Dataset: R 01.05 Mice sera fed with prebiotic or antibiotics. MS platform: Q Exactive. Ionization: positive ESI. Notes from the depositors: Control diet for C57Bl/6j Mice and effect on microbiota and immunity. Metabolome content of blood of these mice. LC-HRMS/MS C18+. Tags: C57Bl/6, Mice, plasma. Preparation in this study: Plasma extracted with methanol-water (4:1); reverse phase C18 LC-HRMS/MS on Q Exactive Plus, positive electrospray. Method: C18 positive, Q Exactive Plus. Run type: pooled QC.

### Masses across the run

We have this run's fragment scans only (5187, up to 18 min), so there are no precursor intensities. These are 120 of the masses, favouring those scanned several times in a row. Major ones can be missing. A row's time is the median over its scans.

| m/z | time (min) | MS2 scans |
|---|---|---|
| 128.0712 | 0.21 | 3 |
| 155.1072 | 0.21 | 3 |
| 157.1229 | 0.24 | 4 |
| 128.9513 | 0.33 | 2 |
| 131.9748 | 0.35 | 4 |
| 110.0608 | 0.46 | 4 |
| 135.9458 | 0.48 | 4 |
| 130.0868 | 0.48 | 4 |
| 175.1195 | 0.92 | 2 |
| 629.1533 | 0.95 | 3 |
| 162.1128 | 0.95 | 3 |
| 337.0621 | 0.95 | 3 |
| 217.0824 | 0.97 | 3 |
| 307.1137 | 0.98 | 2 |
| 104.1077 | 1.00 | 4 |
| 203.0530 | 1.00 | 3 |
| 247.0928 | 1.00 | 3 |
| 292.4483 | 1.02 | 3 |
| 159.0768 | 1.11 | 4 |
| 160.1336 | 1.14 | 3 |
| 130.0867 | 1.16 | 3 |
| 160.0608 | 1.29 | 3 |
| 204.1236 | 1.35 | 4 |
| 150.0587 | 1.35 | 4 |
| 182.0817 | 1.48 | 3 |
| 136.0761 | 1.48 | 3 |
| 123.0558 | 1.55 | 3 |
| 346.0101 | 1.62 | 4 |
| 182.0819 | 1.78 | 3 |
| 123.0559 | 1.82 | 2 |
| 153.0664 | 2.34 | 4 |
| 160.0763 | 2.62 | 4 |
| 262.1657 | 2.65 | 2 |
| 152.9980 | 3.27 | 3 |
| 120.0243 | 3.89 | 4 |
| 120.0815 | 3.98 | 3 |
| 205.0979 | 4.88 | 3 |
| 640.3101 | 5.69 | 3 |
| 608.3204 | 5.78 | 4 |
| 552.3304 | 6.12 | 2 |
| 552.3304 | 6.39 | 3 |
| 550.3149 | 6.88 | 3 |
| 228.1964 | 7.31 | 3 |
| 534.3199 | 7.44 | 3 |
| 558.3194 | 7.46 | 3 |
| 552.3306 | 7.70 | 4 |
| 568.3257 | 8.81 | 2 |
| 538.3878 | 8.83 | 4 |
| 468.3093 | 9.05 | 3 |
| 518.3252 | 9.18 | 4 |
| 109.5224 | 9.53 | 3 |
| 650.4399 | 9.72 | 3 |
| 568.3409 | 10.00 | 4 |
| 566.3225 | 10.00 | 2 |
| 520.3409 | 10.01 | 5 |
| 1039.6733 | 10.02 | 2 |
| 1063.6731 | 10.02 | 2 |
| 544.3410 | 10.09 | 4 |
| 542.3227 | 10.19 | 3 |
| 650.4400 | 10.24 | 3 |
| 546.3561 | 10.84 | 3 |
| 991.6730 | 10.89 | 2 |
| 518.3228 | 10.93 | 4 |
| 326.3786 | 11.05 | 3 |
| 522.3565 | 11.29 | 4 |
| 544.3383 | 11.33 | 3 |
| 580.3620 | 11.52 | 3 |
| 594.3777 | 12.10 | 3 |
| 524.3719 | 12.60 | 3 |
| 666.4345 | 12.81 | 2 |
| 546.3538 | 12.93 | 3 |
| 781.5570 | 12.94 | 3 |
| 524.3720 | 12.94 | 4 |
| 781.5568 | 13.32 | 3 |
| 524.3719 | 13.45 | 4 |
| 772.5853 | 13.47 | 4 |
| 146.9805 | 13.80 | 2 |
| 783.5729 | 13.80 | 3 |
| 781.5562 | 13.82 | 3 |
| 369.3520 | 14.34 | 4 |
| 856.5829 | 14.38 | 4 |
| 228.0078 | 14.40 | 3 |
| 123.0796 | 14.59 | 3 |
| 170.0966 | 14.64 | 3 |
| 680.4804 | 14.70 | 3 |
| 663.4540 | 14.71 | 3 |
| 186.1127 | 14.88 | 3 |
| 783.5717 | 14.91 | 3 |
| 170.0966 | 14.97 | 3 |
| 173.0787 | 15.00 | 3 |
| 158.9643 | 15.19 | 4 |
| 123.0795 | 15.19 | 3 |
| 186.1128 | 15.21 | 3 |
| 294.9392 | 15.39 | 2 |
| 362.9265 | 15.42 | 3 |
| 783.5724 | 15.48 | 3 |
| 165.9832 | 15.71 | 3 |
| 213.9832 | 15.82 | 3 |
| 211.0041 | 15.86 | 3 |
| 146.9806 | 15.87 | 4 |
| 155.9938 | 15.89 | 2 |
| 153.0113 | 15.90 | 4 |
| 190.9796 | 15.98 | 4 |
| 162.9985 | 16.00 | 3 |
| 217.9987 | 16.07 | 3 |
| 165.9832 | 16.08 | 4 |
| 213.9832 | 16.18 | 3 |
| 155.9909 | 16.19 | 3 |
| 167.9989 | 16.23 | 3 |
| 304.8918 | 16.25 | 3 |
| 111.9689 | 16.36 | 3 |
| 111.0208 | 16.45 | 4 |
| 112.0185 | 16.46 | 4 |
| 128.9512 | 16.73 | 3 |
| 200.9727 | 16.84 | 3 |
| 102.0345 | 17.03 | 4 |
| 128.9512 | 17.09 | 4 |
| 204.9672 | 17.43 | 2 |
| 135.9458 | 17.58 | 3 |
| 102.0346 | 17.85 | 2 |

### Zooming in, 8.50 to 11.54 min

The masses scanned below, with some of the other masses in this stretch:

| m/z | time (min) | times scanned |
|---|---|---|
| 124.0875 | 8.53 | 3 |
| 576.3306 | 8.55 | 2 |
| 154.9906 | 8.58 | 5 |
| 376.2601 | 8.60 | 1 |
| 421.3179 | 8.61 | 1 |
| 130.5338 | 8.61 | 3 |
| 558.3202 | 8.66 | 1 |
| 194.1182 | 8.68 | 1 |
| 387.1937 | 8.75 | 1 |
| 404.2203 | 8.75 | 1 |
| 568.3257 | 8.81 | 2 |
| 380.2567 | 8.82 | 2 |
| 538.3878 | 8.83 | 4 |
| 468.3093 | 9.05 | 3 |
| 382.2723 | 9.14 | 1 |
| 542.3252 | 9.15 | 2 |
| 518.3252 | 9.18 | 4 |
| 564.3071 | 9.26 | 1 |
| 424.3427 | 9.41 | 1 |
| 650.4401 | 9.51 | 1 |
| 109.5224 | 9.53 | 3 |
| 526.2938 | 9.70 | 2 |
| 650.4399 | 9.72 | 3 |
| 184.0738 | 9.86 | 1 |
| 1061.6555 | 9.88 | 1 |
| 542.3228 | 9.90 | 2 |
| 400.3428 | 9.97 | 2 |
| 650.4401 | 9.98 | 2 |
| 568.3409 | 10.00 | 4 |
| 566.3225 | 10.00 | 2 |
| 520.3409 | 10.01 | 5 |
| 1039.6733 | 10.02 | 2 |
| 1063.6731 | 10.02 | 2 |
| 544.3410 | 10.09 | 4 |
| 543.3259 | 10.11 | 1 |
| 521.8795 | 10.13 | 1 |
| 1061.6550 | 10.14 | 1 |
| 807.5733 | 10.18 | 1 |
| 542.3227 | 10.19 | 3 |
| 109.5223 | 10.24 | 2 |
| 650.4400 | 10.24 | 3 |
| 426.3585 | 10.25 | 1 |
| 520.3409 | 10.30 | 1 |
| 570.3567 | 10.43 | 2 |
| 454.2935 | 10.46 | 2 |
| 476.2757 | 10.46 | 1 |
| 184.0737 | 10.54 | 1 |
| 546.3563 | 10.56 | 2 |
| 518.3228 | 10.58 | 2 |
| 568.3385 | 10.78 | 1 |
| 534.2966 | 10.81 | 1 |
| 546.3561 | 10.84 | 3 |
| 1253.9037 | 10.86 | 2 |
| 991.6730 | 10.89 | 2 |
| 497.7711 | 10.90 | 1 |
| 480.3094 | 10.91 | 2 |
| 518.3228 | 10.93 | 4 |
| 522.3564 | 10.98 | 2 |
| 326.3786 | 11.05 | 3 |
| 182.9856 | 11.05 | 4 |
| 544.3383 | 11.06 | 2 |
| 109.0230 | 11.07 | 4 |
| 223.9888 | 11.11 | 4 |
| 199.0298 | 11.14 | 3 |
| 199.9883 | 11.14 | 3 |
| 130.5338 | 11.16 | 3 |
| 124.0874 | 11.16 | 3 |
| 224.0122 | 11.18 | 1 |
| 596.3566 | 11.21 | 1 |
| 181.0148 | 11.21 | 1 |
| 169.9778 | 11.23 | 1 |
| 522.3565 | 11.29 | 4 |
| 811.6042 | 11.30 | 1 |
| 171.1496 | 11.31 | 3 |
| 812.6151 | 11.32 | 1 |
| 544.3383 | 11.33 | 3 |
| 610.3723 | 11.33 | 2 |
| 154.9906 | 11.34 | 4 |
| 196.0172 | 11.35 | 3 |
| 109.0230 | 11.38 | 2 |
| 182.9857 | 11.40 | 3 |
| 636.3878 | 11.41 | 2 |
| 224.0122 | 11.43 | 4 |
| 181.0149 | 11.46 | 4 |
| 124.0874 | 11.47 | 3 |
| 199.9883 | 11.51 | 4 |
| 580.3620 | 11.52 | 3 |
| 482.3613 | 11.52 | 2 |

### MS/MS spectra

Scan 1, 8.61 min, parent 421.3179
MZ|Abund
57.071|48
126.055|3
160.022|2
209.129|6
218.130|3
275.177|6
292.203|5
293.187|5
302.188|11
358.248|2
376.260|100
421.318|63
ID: Best ion formula, uncertain: C23H41N4O3+.
Annotated peaks:
- 57.071 = C4H9+
- 209.129 = C11H17N2O2+
- 275.177 = C16H23N2O2+
- 292.203 = C16H26N3O2+
- 293.187 = C16H25N2O3+
- 376.260 = C21H34N3O3+
- 421.318 = C23H41N4O3+ (precursor)

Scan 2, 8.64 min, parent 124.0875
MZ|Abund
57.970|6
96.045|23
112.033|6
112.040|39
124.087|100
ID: Best ion formula, uncertain: C6H10N3+. A better scan would help confirm this.

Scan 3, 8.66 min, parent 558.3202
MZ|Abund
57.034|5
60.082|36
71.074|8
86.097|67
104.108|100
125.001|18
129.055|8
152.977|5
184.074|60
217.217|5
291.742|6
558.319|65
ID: Tentatively the lipid LPC 20:5;O (C28H48NO8P, [M+H]+).
Annotated peaks:
- 57.034 = C3H5O+
- 60.082 = C3H10N+
- 86.097 = C5H12N+
- 104.108 = C5H14NO+
- 125.001 = C2H6O4P+
- 129.055 = C6H9O3+
- 184.074 = C5H15NO4P+
- 217.217 = C13H29O2+
- 558.319 = C28H49NO8P+ (precursor)

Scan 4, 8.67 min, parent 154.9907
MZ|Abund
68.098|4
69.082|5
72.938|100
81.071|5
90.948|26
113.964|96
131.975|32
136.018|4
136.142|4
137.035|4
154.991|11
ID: Reads as inorganic or metal-containing ion.

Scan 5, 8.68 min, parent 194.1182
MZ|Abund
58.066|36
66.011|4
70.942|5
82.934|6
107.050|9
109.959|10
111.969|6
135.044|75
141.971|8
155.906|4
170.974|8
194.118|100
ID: [M]+ of C11H16NO2; best candidate, uncertain: (4-carboxyphenyl)methyl-trimethylazanium, C[N+](C)(C)Cc1ccc(C(=O)O)cc1.
Possible structures for C11H16NO2 [M]+ (probability):
- (4-carboxyphenyl)methyl-trimethylazanium, C[N+](C)(C)Cc1ccc(C(=O)O)cc1: 0.56
- (3-carboxyphenyl)methyl-trimethylazanium, C[N+](C)(C)Cc1cccc(C(=O)O)c1: 0.06
- something else: 0.38
Annotated peaks:
- 58.066 = C3H8N+
- 107.050 = C7H7O+
- 135.044 = C8H7O2+
- 194.118 = C11H16NO2+ (precursor)

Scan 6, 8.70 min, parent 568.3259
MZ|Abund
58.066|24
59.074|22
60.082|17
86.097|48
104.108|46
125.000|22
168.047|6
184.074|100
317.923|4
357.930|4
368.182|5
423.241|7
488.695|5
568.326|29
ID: Tentatively the lipid PC 18:1;O2 (C26H50NO10P, [M+H]+).
Annotated peaks:
- 58.066 = C3H8N+
- 60.082 = C3H10N+
- 86.097 = C5H12N+
- 104.108 = C5H14NO+
- 125.000 = C2H6O4P+
- 184.074 = C5H15NO4P+
- 423.241 = C23H35O7+
- 568.326 = C26H51NO10P+ (precursor)

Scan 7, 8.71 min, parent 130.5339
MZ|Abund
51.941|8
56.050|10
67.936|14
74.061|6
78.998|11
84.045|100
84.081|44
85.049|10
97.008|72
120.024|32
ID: Unassigned.

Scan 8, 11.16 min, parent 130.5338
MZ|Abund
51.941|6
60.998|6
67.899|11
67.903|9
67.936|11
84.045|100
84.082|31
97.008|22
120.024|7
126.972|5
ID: No annotation.

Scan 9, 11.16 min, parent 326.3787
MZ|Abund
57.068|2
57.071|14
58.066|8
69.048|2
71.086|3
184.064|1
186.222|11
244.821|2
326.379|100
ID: [M]+ of C22H48N; a weak lead is Didecyl-dimethylammonium, CCCCCCCCCC[N+](C)(C)CCCCCCCCCC or something close to it. Likely class: Organonitrogen compounds.
Annotated peaks:
- 57.071 = C4H9+
- 58.066 = C3H8N+
- 71.086 = C5H11+
- 186.222 = C12H28N+
- 326.379 = C22H48N+ (precursor)

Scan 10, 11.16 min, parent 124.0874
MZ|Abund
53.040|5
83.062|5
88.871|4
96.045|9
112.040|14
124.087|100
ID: Composition C6H10N3+; not identified further. A better scan would help confirm this.

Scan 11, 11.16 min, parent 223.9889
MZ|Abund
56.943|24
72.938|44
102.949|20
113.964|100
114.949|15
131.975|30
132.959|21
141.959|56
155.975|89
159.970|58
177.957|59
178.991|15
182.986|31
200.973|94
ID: Reads as inorganic or metal-containing ion.

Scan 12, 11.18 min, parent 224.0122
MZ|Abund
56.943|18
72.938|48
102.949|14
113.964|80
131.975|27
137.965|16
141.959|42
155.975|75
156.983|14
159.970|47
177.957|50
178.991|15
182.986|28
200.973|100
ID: Reads as inorganic or metal-containing ion.

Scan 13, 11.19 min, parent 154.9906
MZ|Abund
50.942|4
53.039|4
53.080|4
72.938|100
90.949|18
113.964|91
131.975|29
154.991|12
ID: Reads as inorganic or metal-containing ion.

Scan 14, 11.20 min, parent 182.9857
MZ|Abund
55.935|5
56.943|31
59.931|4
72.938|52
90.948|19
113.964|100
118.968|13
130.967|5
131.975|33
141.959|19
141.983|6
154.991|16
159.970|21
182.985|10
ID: Reads as inorganic or metal-containing ion.

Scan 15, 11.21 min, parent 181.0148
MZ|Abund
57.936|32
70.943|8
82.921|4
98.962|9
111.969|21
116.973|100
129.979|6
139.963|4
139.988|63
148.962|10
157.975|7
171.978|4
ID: Reads as inorganic or metal-containing ion.

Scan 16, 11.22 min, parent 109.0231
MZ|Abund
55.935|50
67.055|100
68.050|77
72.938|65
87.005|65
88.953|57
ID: Reads as inorganic or metal-containing ion. A better scan would help confirm this.

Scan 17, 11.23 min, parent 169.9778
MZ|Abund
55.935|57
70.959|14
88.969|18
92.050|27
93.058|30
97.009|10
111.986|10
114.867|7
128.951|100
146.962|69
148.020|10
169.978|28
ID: Reads as inorganic or metal-containing ion.

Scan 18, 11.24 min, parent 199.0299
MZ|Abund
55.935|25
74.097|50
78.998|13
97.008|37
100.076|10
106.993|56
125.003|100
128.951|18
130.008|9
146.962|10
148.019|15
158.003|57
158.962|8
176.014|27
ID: No confident match or formula.

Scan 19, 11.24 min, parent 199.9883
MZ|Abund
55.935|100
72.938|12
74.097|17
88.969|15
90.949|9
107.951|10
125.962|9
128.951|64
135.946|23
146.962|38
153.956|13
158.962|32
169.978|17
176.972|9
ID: Reads as inorganic or metal-containing ion.

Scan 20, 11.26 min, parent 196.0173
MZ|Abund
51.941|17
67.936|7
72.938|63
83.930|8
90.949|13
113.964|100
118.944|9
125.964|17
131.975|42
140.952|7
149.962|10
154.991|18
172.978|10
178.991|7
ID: Reads as inorganic or metal-containing ion.

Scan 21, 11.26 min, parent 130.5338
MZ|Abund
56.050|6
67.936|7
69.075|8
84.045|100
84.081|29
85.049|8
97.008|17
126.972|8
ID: No annotation.

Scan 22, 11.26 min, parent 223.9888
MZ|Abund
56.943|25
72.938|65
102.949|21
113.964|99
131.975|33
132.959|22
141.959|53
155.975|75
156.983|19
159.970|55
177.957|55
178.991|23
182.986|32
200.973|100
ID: Reads as inorganic or metal-containing ion.

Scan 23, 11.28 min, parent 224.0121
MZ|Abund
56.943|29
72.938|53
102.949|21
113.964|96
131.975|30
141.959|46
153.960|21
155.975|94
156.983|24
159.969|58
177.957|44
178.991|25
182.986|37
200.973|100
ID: Reads as inorganic or metal-containing ion.

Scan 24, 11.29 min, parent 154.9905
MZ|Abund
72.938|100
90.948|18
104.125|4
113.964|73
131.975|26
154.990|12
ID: Reads as inorganic or metal-containing ion.

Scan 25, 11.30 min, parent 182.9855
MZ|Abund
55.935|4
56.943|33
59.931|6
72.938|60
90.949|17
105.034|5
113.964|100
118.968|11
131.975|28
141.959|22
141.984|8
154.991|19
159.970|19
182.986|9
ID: Reads as inorganic or metal-containing ion.

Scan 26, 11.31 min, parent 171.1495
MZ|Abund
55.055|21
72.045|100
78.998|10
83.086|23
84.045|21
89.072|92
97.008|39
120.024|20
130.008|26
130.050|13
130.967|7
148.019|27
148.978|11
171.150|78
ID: Ion C9H19N2O+, likely [M+H]+ of C9H18N2O; structure open.
Possible structures for C9H18N2O [M+H]+ (probability):
- 3-Cyclohexyl-1,1-dimethylurea, CN(C)C(=O)NC1CCCCC1: 0.43
- something else: 0.57
Annotated peaks:
- 55.055 = C4H7+
- 72.045 = C3H6NO+
- 83.086 = C6H11+
- 84.045 = C4H6NO+
- 89.072 = C3H9N2O+
- 171.150 = C9H19N2O+ (precursor)

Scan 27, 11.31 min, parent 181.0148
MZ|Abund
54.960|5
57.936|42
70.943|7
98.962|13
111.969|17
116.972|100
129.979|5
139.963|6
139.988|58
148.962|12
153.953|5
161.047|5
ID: Reads as inorganic or metal-containing ion.

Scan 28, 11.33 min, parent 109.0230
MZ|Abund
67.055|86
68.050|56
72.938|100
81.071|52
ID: Reads as inorganic or metal-containing ion. A better scan would help confirm this.

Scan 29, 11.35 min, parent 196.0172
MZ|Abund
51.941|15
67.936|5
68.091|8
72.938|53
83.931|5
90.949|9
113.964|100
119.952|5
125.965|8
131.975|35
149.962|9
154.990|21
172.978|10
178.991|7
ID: Reads as inorganic or metal-containing ion.

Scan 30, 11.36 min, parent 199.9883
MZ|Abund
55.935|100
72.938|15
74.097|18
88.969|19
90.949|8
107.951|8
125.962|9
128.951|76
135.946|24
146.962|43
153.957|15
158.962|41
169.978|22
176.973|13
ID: Reads as inorganic or metal-containing ion.

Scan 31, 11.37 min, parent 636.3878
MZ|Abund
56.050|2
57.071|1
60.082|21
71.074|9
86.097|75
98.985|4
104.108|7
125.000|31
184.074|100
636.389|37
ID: Best ion formula, uncertain: C31H59NO10P+.
Annotated peaks:
- 60.082 = C3H10N+
- 86.097 = C5H12N+
- 98.985 = H4O4P+
- 104.108 = C5H14NO+
- 125.000 = C2H6O4P+
- 184.074 = C5H15NO4P+
- 636.389 = C31H59NO10P+ (precursor)

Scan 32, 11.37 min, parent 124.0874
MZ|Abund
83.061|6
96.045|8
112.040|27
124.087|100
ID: Composition C6H10N3+; not identified further. A better scan would help confirm this.

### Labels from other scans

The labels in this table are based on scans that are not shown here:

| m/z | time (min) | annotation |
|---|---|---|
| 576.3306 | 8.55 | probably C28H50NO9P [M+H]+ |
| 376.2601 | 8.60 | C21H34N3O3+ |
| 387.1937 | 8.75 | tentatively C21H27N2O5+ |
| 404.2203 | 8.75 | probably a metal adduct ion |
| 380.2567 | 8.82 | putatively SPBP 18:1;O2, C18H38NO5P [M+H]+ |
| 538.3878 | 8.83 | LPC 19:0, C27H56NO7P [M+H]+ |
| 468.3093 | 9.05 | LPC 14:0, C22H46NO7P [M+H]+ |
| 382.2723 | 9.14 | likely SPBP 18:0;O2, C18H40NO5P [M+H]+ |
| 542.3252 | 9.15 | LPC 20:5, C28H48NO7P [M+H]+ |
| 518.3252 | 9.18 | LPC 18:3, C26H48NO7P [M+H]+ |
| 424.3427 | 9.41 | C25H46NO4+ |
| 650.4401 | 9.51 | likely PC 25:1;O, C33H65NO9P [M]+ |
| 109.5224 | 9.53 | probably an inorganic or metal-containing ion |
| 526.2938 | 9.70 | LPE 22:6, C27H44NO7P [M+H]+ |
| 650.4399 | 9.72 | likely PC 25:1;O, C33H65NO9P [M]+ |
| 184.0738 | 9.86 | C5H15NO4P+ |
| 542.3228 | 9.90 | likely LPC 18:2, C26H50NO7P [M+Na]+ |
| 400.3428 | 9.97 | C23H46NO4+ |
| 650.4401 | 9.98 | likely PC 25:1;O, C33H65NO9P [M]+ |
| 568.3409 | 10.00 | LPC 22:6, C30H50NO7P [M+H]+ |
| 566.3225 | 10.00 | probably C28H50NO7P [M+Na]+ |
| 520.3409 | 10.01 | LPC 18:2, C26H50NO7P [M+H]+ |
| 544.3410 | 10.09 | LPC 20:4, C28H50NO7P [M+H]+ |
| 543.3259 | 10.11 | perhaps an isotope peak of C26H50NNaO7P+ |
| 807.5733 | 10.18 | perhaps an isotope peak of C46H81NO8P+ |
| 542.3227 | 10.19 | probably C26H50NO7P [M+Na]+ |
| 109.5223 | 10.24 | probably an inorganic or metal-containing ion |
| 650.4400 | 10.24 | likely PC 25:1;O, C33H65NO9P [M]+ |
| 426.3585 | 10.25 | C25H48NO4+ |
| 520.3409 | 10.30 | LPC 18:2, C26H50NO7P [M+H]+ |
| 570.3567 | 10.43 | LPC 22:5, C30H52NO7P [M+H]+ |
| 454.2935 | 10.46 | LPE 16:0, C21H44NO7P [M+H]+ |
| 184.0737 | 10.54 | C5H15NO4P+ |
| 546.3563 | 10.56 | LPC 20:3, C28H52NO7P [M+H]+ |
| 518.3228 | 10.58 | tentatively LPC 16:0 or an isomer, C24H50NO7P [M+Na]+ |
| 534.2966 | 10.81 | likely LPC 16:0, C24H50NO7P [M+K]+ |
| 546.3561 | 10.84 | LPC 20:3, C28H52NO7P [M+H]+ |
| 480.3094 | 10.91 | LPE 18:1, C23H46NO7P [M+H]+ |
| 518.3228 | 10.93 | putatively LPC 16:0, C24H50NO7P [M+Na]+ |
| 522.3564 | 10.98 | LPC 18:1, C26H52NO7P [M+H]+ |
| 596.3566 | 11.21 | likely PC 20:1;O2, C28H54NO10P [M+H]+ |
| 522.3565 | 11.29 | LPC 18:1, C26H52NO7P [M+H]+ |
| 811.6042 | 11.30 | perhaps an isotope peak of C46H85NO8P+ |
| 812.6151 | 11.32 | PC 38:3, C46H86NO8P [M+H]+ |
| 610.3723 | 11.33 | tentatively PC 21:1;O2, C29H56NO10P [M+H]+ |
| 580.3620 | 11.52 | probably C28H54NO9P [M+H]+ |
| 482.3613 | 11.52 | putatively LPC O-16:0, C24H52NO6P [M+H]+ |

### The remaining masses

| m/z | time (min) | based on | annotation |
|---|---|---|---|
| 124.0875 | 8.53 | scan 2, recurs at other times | tentatively C6H10N3+ (perhaps background, or a peak's tail) |
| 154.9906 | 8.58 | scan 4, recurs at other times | probably an inorganic or metal-containing ion (perhaps background, or a peak's tail) |
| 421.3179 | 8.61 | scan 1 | tentatively C23H41N4O3+ |
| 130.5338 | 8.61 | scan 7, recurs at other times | unassigned (perhaps background, or a peak's tail) |
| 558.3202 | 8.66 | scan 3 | tentatively LPC 20:5;O, C28H48NO8P [M+H]+ |
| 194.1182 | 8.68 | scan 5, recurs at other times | tentatively (4-carboxyphenyl)methyl-trimethylazanium, C11H16NO2 [M]+, usually a lab contaminant (perhaps background, or a peak's tail) |
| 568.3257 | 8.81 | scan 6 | tentatively PC 18:1;O2, C26H50NO10P [M+H]+ |
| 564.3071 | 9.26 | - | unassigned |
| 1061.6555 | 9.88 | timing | probably [2M+Na]+ of the molecule that gives 542.3228 (likely LPC 18:2) |
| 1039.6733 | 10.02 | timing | probably [2M+H]+ of the molecule that gives 520.3409 (LPC 18:2) |
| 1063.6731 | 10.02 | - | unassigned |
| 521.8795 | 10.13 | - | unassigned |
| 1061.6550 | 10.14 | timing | probably [2M+Na]+ of the molecule that gives 542.3227 (C26H50NO7P) |
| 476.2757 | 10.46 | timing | probably [M+Na]+ of the molecule that gives 454.2935 (LPE 16:0) |
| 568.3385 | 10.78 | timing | probably [M+Na]+ of the molecule that gives 546.3561 (LPC 20:3) |
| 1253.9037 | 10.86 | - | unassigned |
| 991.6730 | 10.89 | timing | probably [2M+H]+ of the molecule that gives 518.3228 (putatively LPC 16:0) |
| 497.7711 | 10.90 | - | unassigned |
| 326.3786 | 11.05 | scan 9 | tentatively Didecyl-dimethylammonium or an isomer, C22H48N [M]+, usually a lab contaminant |
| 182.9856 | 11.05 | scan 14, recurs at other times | probably an inorganic or metal-containing ion (perhaps background, or a peak's tail) |
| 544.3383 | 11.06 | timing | probably [M+Na]+ of the molecule that gives 522.3564 (LPC 18:1) |
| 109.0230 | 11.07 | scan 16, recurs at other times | probably an inorganic or metal-containing ion (perhaps background, or a peak's tail) |
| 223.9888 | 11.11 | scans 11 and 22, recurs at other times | probably an inorganic or metal-containing ion (perhaps background, or a peak's tail) |
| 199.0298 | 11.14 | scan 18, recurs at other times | unassigned (perhaps background, or a peak's tail) |
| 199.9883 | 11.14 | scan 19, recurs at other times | probably an inorganic or metal-containing ion (perhaps background, or a peak's tail) |
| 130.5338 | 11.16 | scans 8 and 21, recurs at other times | unassigned (perhaps background, or a peak's tail) |
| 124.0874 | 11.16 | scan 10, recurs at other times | probably C6H10N3+ (perhaps background, or a peak's tail) |
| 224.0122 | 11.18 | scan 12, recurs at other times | probably an inorganic or metal-containing ion (perhaps background, or a peak's tail) |
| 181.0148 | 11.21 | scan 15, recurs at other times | probably an inorganic or metal-containing ion (perhaps background, or a peak's tail) |
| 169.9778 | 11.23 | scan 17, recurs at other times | probably an inorganic or metal-containing ion (perhaps background, or a peak's tail) |
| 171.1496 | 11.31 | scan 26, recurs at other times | probably C9H18N2O [M+H]+ (perhaps background, or a peak's tail) |
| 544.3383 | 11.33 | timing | probably [M+Na]+ of the molecule that gives 522.3565 (LPC 18:1) |
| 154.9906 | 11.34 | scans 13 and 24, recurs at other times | probably an inorganic or metal-containing ion (perhaps background, or a peak's tail) |
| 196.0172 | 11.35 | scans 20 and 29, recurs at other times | probably an inorganic or metal-containing ion (perhaps background, or a peak's tail) |
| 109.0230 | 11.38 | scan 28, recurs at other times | probably an inorganic or metal-containing ion (perhaps background, or a peak's tail) |
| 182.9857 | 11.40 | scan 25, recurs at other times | probably an inorganic or metal-containing ion (perhaps background, or a peak's tail) |
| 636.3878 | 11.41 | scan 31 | tentatively C31H59NO10P+ |
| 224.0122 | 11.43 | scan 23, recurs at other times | probably an inorganic or metal-containing ion (perhaps background, or a peak's tail) |
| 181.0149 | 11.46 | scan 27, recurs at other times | probably an inorganic or metal-containing ion (perhaps background, or a peak's tail) |
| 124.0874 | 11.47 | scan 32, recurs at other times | probably C6H10N3+ (perhaps background, or a peak's tail) |
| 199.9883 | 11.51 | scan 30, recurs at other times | probably an inorganic or metal-containing ion (perhaps background, or a peak's tail) |

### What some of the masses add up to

- At 9.90 min, 2 masses probably come from one molecule, likely LPC 18:2 (C26H50NO7P): 542.3228 [M+Na]+ and 1061.6555 [2M+Na]+.
- At 10.01 min, 2 masses probably come from one molecule, LPC 18:2 (C26H50NO7P): 520.3409 [M+H]+ and 1039.6733 [2M+H]+.
- At 10.19 min, 2 masses probably come from one molecule, C26H50NO7P: 542.3227 [M+Na]+ and 1061.6550 [2M+Na]+.
- At 10.46 min, 2 masses probably come from one molecule, LPE 16:0 (C21H44NO7P): 454.2935 [M+H]+ and 476.2757 [M+Na]+.
- At 10.84 min, 2 masses probably come from one molecule, LPC 20:3 (C28H52NO7P): 546.3561 [M+H]+ and 568.3385 [M+Na]+.
- At 10.93 min, 2 masses probably come from one molecule, putatively LPC 16:0 (C24H50NO7P): 518.3228 [M+Na]+ and 991.6730 [2M+H]+.
- At 10.98 min, 2 masses probably come from one molecule, LPC 18:1 (C26H52NO7P): 522.3564 [M+H]+ and 544.3383 [M+Na]+.
- At 11.29 min, 2 masses probably come from one molecule, LPC 18:1 (C26H52NO7P): 522.3565 [M+H]+ and 544.3383 [M+Na]+.